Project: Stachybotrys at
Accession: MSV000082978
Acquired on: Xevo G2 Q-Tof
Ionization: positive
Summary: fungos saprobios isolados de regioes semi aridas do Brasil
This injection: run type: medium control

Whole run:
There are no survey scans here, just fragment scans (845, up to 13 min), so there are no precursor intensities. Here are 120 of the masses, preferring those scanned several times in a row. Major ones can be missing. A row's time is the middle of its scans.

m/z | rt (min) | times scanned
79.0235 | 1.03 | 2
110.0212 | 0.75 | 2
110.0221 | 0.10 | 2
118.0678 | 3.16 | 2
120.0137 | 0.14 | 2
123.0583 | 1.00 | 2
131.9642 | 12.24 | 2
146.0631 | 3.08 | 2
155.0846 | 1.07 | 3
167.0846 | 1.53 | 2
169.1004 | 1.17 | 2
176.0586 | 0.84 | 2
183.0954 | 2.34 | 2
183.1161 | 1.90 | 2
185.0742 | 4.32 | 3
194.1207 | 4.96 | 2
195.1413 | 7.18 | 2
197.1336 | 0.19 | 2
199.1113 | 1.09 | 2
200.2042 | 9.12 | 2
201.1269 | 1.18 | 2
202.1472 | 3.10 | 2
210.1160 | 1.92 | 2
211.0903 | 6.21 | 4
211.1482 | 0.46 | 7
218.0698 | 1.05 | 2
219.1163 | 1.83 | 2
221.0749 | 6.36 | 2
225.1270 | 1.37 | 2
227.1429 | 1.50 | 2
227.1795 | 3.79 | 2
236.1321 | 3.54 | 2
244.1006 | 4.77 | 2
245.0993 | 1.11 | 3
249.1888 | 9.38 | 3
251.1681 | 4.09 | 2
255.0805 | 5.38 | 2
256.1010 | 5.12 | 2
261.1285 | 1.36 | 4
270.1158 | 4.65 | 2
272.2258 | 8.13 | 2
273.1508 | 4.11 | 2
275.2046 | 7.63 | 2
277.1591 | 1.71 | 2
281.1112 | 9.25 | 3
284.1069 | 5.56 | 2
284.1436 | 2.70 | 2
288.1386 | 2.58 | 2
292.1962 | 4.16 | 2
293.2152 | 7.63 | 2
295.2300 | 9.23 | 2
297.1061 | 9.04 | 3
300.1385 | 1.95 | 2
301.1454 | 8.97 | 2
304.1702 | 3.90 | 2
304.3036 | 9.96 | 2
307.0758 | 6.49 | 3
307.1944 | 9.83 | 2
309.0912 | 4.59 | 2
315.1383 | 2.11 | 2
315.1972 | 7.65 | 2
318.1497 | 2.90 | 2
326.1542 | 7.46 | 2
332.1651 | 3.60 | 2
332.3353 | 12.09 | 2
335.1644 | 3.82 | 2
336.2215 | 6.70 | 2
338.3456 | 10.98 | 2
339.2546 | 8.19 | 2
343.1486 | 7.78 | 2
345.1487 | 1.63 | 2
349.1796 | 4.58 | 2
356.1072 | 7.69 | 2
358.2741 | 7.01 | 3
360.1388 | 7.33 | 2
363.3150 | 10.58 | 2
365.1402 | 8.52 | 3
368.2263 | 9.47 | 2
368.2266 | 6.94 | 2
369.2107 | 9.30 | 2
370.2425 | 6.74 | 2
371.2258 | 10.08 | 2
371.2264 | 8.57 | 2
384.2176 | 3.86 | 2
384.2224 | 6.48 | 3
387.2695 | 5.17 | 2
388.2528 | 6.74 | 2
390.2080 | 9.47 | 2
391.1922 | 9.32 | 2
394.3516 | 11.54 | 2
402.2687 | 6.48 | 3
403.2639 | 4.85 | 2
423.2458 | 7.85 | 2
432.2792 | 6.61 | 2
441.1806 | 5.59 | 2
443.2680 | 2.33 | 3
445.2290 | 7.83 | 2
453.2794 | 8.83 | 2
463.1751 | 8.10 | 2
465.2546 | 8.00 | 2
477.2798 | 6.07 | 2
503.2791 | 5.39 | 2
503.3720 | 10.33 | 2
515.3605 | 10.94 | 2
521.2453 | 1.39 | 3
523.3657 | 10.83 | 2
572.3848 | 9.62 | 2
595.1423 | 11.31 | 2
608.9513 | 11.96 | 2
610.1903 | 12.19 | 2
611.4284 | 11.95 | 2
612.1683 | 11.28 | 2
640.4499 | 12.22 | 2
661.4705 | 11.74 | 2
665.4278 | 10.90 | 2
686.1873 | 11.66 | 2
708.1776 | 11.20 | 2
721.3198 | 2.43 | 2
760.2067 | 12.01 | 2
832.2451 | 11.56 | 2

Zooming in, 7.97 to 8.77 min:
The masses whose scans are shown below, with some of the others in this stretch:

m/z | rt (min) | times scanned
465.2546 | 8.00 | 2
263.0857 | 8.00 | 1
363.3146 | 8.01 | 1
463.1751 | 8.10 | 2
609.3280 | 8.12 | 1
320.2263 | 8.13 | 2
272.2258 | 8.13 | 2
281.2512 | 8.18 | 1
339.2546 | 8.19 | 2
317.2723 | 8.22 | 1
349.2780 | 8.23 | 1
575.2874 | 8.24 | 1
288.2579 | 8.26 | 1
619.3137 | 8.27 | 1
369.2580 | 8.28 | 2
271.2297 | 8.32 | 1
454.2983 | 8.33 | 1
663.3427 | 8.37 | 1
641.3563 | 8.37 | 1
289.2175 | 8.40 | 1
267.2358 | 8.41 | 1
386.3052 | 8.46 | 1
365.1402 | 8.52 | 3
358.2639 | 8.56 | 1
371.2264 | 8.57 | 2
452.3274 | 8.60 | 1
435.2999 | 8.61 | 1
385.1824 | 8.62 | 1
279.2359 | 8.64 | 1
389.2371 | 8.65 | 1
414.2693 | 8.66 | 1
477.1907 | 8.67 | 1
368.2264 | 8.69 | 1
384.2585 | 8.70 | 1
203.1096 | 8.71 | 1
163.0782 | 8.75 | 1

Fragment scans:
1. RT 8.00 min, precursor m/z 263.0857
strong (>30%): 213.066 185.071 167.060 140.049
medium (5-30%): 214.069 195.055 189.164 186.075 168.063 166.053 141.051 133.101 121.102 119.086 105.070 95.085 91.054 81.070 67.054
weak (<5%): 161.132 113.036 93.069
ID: Likely formula C16H10N2O2 ([M+H]+, ion C16H11N2O2+). Estimated probability 0.99.
Structure candidates for C16H10N2O2 [M+H]+, most likely first:
  furan-2-yl(9H-pyrido[3,4-b]indol-1-yl)methanone, O=C(c1ccco1)c1nccc2c1[nH]c1ccccc12: 0.49
  something else: 0.51
Fragment ions:
  213.066 = C12H9N2O2+ (C4H2 lost)
  195.055 = C12H7N2O+ (C4H4O lost)
  167.060 = C11H7N2+ (C5H4O2 lost)
  166.053 = C11H6N2+•
  140.049 = C10H6N+

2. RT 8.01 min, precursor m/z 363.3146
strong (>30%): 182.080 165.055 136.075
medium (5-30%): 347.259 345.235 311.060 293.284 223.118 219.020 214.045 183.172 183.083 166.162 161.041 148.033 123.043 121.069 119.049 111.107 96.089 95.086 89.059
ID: Fragments with one fitting formula: 95.086 C7H11+, 89.059 C4H9O2+. No formula scored well. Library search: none.

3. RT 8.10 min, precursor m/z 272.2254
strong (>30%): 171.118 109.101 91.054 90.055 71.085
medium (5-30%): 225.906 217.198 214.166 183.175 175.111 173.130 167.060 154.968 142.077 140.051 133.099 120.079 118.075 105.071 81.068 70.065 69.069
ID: Ion formula C15H30NO3+; adduct and structure open.

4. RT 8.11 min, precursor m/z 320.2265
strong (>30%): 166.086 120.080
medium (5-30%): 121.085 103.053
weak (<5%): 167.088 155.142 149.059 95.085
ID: [M+H]+ of C19H29NO3, probably Phe-C10:0, CCCCCCCCCC(=O)NC(Cc1ccccc1)C(=O)O. Estimated probability 0.78. Likely class: Carboxylic acids and derivatives.
Structure candidates for C19H29NO3 [M+H]+, most likely first:
  Phe-C10:0, CCCCCCCCCC(=O)NC(Cc1ccccc1)C(=O)O: 0.78
  something else: 0.22
Fragment ions:
  166.086 = C9H12NO2+ (piece *NC(Cc1ccccc1)C(=O)O)
  120.080 = C8H10N+ phenylalanine immonium
  103.053 = C8H7+

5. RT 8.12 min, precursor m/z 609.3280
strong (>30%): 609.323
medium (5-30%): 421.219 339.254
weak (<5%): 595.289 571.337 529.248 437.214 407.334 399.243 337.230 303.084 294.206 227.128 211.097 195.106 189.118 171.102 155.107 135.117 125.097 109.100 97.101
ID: Tentative composition C30H50NaO11+. Another ion of the same compound would help confirm this. Estimated probability 0.56.
Fragment ions:
  609.323 = precursor
  407.334 = C22H47O6+
  339.254 = C20H35O4+
  227.128 = C12H19O4+
  211.097 = C11H15O4+
  171.102 = C9H15O3+
  155.107 = C9H15O2+
  135.117 = C10H15+
  125.097 = C8H13O+
  109.100 = C8H13+
  97.101 = C7H13+

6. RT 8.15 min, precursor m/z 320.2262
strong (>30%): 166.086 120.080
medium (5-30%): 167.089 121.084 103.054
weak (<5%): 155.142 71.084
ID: [M+H]+ of C19H29NO3, probably Phe-C10:0, CCCCCCCCCC(=O)NC(Cc1ccccc1)C(=O)O. Estimated probability 0.78. Likely class: Carboxylic acids and derivatives.
Structure candidates for C19H29NO3 [M+H]+, most likely first:
  Phe-C10:0, CCCCCCCCCC(=O)NC(Cc1ccccc1)C(=O)O: 0.78
  something else: 0.22
Fragment ions:
  166.086 = C9H12NO2+ (piece *NC(Cc1ccccc1)C(=O)O)
  120.080 = C8H10N+ phenylalanine immonium
  103.054 = C8H7+

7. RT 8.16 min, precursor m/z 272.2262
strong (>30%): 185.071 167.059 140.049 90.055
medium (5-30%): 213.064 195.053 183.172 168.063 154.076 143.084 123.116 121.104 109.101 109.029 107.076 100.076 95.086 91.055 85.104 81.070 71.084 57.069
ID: Tentative composition C15H30NO3+.

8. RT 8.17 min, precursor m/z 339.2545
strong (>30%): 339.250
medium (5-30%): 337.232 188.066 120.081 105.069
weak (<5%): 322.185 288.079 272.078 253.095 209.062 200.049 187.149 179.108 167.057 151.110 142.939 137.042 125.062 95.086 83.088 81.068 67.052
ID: Fragments with one fitting formula: 120.081 C8H10N+, 105.069 C8H9+, 95.086 C7H11+. No formula scored well. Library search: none.

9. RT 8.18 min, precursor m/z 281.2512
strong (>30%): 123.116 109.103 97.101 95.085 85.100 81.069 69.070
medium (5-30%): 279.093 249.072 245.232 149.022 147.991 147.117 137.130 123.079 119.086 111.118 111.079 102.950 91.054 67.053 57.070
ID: Ion formula C18H33O2+; adduct and structure open.

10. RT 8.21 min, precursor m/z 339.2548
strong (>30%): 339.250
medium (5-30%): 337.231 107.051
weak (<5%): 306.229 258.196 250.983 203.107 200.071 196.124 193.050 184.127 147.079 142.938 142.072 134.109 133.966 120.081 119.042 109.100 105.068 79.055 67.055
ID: Fragments with one fitting formula: 120.081 C8H10N+, 79.055 C6H7+, 67.055 C5H7+. No formula scored well. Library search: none.

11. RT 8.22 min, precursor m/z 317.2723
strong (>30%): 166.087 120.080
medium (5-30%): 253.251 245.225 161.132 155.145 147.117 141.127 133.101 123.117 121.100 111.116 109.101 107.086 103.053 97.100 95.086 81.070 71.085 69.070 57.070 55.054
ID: Fragments with one fitting formula: 111.116 C8H15+, 109.101 C8H13+, 107.086 C8H11+, 103.053 C8H7+, 97.100 C7H13+, 95.086 C7H11+, 81.070 C6H9+, 71.085 C5H11+, 69.070 C5H9+, 57.070 C4H9+, 55.054 C4H7+. No formula scored well. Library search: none.

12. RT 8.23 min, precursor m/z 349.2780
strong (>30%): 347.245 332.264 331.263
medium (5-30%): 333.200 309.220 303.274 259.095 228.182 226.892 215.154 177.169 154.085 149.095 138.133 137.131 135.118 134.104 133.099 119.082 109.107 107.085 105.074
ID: Ion formula C22H37O3+; adduct and structure open.

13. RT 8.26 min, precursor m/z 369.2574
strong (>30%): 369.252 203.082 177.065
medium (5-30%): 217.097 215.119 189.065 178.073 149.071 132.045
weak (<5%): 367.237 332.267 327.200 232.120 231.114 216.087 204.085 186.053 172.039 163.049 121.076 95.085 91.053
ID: Likely formula C23H32N2O2 ([M+H]+, ion C23H33N2O2+). Estimated probability 0.93.
Fragment ions:
  369.252 = precursor
  217.097 = C12H13N2O2+
  215.119 = C13H15N2O+
  203.082 = C11H11N2O2+
  189.065 = C10H9N2O2+
  178.073 = C9H10N2O2+•
  177.065 = C9H9N2O2+
  172.039 = C10H6NO2+
  163.049 = C8H7N2O2+
  149.071 = C8H9N2O+
  132.045 = C8H6NO+
  121.076 = C7H9N2+
  95.085 = C7H11+
  91.053 = C7H7+

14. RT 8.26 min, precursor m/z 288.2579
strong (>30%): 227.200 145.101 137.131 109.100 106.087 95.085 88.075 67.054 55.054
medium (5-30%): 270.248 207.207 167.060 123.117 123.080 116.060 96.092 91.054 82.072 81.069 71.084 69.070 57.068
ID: Tentative composition C16H34NO3+. Estimated probability 0.86.
Structure candidates for C16H33NO3 [M+H]+, most likely first:
  Lauryl diethanolamide, CCCCCCCCCCCC(=O)N(CCO)CCO: 0.10
  something else: 0.90
Fragment ions:
  227.200 = C14H27O2+ (C2H7NO lost)
  145.101 = C11H13+
  137.131 = C10H17+
  123.117 = C9H15+
  123.080 = C8H11O+
  109.100 = C8H13+
  106.087 = C4H12NO2+
  95.085 = C7H11+
  91.054 = C7H7+
  88.075 = C4H10NO+
  81.069 = C6H9+
  71.084 = C5H11+
  69.070 = C5H9+
  67.054 = C5H7+
  55.054 = C4H7+

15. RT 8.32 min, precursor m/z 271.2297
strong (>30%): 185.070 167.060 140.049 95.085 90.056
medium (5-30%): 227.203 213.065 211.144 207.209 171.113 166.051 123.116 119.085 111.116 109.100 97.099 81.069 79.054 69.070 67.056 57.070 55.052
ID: Tentative composition C16H31O3+. A better scan would help confirm this. Much of the strong signal is not assigned to this ion.

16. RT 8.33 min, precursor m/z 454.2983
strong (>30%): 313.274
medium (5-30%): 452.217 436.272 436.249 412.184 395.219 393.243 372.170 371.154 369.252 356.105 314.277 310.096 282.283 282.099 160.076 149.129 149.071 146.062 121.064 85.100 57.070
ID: LPE 16:0, C21H44NO7P, [M+H]+; lysophosphatidylethanolamine by its class-specific fragments. Branching and the place of the chain on the backbone are not determined.
Fragment ions:
  395.219 = C18H36O7P+ (C3H9N lost)
  313.274 = C19H37O3+
  160.076 = C10H10NO+
  121.064 = C8H9O+
  85.100 = C6H13+
  57.070 = C4H9+

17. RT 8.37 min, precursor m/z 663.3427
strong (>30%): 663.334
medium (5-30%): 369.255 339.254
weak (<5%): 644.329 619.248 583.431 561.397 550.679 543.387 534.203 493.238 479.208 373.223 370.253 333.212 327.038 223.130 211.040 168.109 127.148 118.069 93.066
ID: Fragments with one fitting formula: 127.148 C9H19+. No formula scored well. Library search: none.

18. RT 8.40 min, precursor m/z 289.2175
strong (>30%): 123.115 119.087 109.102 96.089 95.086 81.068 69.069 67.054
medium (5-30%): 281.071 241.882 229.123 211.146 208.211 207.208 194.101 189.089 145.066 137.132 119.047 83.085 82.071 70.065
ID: Fragments with one fitting formula: 137.132 C10H17+, 109.102 C8H13+, 95.086 C7H11+, 83.085 C6H11+, 70.065 C4H8N+, 69.069 C5H9+, 67.054 C5H7+. No formula scored well. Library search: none.

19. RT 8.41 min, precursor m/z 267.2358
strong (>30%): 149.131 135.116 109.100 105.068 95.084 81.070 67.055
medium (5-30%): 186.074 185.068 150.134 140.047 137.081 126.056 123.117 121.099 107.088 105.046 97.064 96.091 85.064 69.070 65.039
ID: Tentative composition C17H31O2+. Much of the strong signal is not assigned to this ion.

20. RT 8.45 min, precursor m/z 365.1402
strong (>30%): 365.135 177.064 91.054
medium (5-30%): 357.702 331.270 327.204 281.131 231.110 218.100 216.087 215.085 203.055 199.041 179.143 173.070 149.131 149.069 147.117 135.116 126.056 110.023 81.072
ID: Fragments with one fitting formula: 147.117 C11H15+, 135.116 C10H15+, 110.023 C5H4NO2+, 91.054 C7H7+. No formula scored well. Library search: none.

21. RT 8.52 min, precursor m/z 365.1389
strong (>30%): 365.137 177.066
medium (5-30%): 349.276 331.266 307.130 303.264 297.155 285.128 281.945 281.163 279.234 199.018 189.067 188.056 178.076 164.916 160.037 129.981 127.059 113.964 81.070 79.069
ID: Fragments with one fitting formula: 81.070 C6H9+. Formula candidates: C18H25N2O2S2+, score 0.09. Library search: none.

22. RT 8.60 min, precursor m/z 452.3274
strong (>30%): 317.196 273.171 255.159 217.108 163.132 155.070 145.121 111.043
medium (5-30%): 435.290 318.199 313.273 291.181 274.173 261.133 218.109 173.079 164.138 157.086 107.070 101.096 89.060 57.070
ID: [M+NH4]+ of C22H42O8; best candidate, uncertain: Bis[2-(2-butoxyethoxy)ethyl] hexandioate, CCCCOCCOCCOC(=O)CCCCC(=O)OCCOCCOCCCC. Estimated probability 0.69.
Structure candidates for C22H42O8 [M+NH4]+, most likely first:
  Bis[2-(2-butoxyethoxy)ethyl] hexandioate, CCCCOCCOCCOC(=O)CCCCC(=O)OCCOCCOCCCC: 0.69
  bis[2-[2-(2-methylpropoxy)ethoxy]ethyl] hexanedioate, CC(C)COCCOCCOC(=O)CCCCC(=O)OCCOCCOCC(C)C: 0.07
  bis[2-(2-butoxyethoxy)ethyl] 3-methylpentanedioate, CCCCOCCOCCOC(=O)CC(C)CC(=O)OCCOCCOCCCC: 0.03
  something else: 0.21
Fragment ions:
  313.273 = C19H37O3+
  291.181 = C14H27O6+
  217.108 = C10H17O5+
  163.132 = C8H19O3+
  157.086 = C8H13O3+
  155.070 = C8H11O3+
  145.121 = C8H17O2+
  111.043 = C6H7O2+
  107.070 = C4H11O3+
  101.096 = C6H13O+
  89.060 = C4H9O2+
  57.070 = C4H9+

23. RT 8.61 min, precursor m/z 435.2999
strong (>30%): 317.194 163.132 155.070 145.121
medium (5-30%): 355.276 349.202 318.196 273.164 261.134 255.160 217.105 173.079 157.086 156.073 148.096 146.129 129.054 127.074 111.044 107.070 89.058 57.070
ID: Comes out with scan 22, and the two masses fit one molecule, C22H42O8, as [M+NH4]+ there and [M+H]+ here. [M+H]+ of C22H42O8, probably Bis[2-(2-butoxyethoxy)ethyl] hexandioate, CCCCOCCOCCOC(=O)CCCCC(=O)OCCOCCOCCCC. Estimated probability 0.70.
Structure candidates for C22H42O8 [M+H]+, most likely first:
  Bis[2-(2-butoxyethoxy)ethyl] hexandioate, CCCCOCCOCCOC(=O)CCCCC(=O)OCCOCCOCCCC: 0.70
  bis[2-[2-(2-methylpropoxy)ethoxy]ethyl] hexanedioate, CC(C)COCCOCCOC(=O)CCCCC(=O)OCCOCCOCC(C)C: 0.05
  something else: 0.25
Fragment ions:
  317.194 = C16H29O6+ (piece *CCOC(=O)CCCCC(=O)OCCOCCOCCCC)
  261.134 = C12H21O6+
  173.079 = C8H13O4+
  163.132 = C8H19O3+ (piece *OCCOCCOCCCC)
  157.086 = C8H13O3+
  155.070 = C8H11O3+
  145.121 = C8H17O2+ (piece *CCOCCOCCCC)
  129.054 = C6H9O3+
  111.044 = C6H7O2+
  107.070 = C4H11O3+
  89.058 = C4H9O2+
  57.070 = C4H9+ (piece *CCCC)

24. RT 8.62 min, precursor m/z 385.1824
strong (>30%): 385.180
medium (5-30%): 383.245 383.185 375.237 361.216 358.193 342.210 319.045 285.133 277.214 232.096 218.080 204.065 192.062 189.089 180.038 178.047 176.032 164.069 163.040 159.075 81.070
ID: Fragments with one fitting formula: 81.070 C6H9+. No formula scored well. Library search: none.

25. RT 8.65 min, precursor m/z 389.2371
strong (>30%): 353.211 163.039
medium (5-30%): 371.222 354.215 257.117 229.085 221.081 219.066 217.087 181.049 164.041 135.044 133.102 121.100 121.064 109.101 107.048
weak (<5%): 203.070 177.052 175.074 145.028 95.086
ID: Ion formula C23H33O5+; adduct and structure open. Estimated probability 1.00.
Fragment ions:
  371.222 = C23H31O4+ (H2O lost)
  353.211 = C23H29O3+ (2 H2O lost)
  257.117 = C16H17O3+
  229.085 = C14H13O3+
  221.081 = C12H13O4+
  219.066 = C12H11O4+
  203.070 = C12H11O3+
  181.049 = C9H9O4+
  163.039 = C9H7O3+
  145.028 = C9H5O2+
  135.044 = C8H7O2+
  133.102 = C10H13+
  121.064 = C8H9O+
  109.101 = C8H13+
  107.048 = C7H7O+
  95.086 = C7H11+

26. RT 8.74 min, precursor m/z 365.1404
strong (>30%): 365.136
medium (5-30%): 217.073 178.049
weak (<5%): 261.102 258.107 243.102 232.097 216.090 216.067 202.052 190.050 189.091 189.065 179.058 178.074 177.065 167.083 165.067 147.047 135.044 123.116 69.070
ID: Tentative composition C20H22NaO5+. Another ion of the same compound would help confirm this.

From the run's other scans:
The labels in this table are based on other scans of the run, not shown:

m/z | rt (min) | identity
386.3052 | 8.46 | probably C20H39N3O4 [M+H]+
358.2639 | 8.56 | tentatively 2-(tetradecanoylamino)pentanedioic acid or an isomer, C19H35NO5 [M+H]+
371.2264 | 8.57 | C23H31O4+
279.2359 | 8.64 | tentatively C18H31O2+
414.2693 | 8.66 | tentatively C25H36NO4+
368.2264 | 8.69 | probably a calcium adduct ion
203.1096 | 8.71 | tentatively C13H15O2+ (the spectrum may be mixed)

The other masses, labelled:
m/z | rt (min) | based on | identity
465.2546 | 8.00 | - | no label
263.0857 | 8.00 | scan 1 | probably C16H10N2O2 [M+H]+
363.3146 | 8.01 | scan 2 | no label
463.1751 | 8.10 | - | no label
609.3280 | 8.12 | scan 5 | tentatively C30H50NaO11+
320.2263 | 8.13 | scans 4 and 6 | likely Phe-C10:0, C19H29NO3 [M+H]+
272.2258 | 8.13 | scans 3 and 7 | probably C15H30NO3+
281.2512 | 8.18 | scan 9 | probably C18H33O2+
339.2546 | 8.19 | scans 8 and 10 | no label
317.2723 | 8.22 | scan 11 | no label
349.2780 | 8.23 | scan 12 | probably C22H37O3+
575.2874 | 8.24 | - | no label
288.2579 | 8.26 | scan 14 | tentatively C16H34NO3+
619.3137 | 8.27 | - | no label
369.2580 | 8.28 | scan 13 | probably C23H32N2O2 [M+H]+
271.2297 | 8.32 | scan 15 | tentatively C16H31O3+ (the spectrum may be mixed)
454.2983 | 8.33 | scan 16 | LPE 16:0, C21H44NO7P [M+H]+
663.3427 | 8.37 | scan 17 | no label
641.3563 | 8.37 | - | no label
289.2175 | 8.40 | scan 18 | no label
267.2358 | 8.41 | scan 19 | tentatively C17H31O2+ (the spectrum may be mixed)
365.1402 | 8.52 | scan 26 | tentatively C20H22NaO5+
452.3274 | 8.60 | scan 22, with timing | probably [M+NH4]+ of the molecule that gives 435.2999 (likely Bis[2-(2-butoxyethoxy)ethyl] hexandioate), usually a lab contaminant
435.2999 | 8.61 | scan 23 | likely Bis[2-(2-butoxyethoxy)ethyl] hexandioate, C22H42O8 [M+H]+, usually a lab contaminant
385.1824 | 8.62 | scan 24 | no label
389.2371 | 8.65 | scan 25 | C23H33O5+
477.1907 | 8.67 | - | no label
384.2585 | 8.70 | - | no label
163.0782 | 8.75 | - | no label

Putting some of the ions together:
- At 8.61 min, 2 masses probably come from one molecule, likely Bis[2-(2-butoxyethoxy)ethyl] hexandioate (C22H42O8), usually a lab contaminant: 435.2999 [M+H]+ and 452.3274 [M+NH4]+.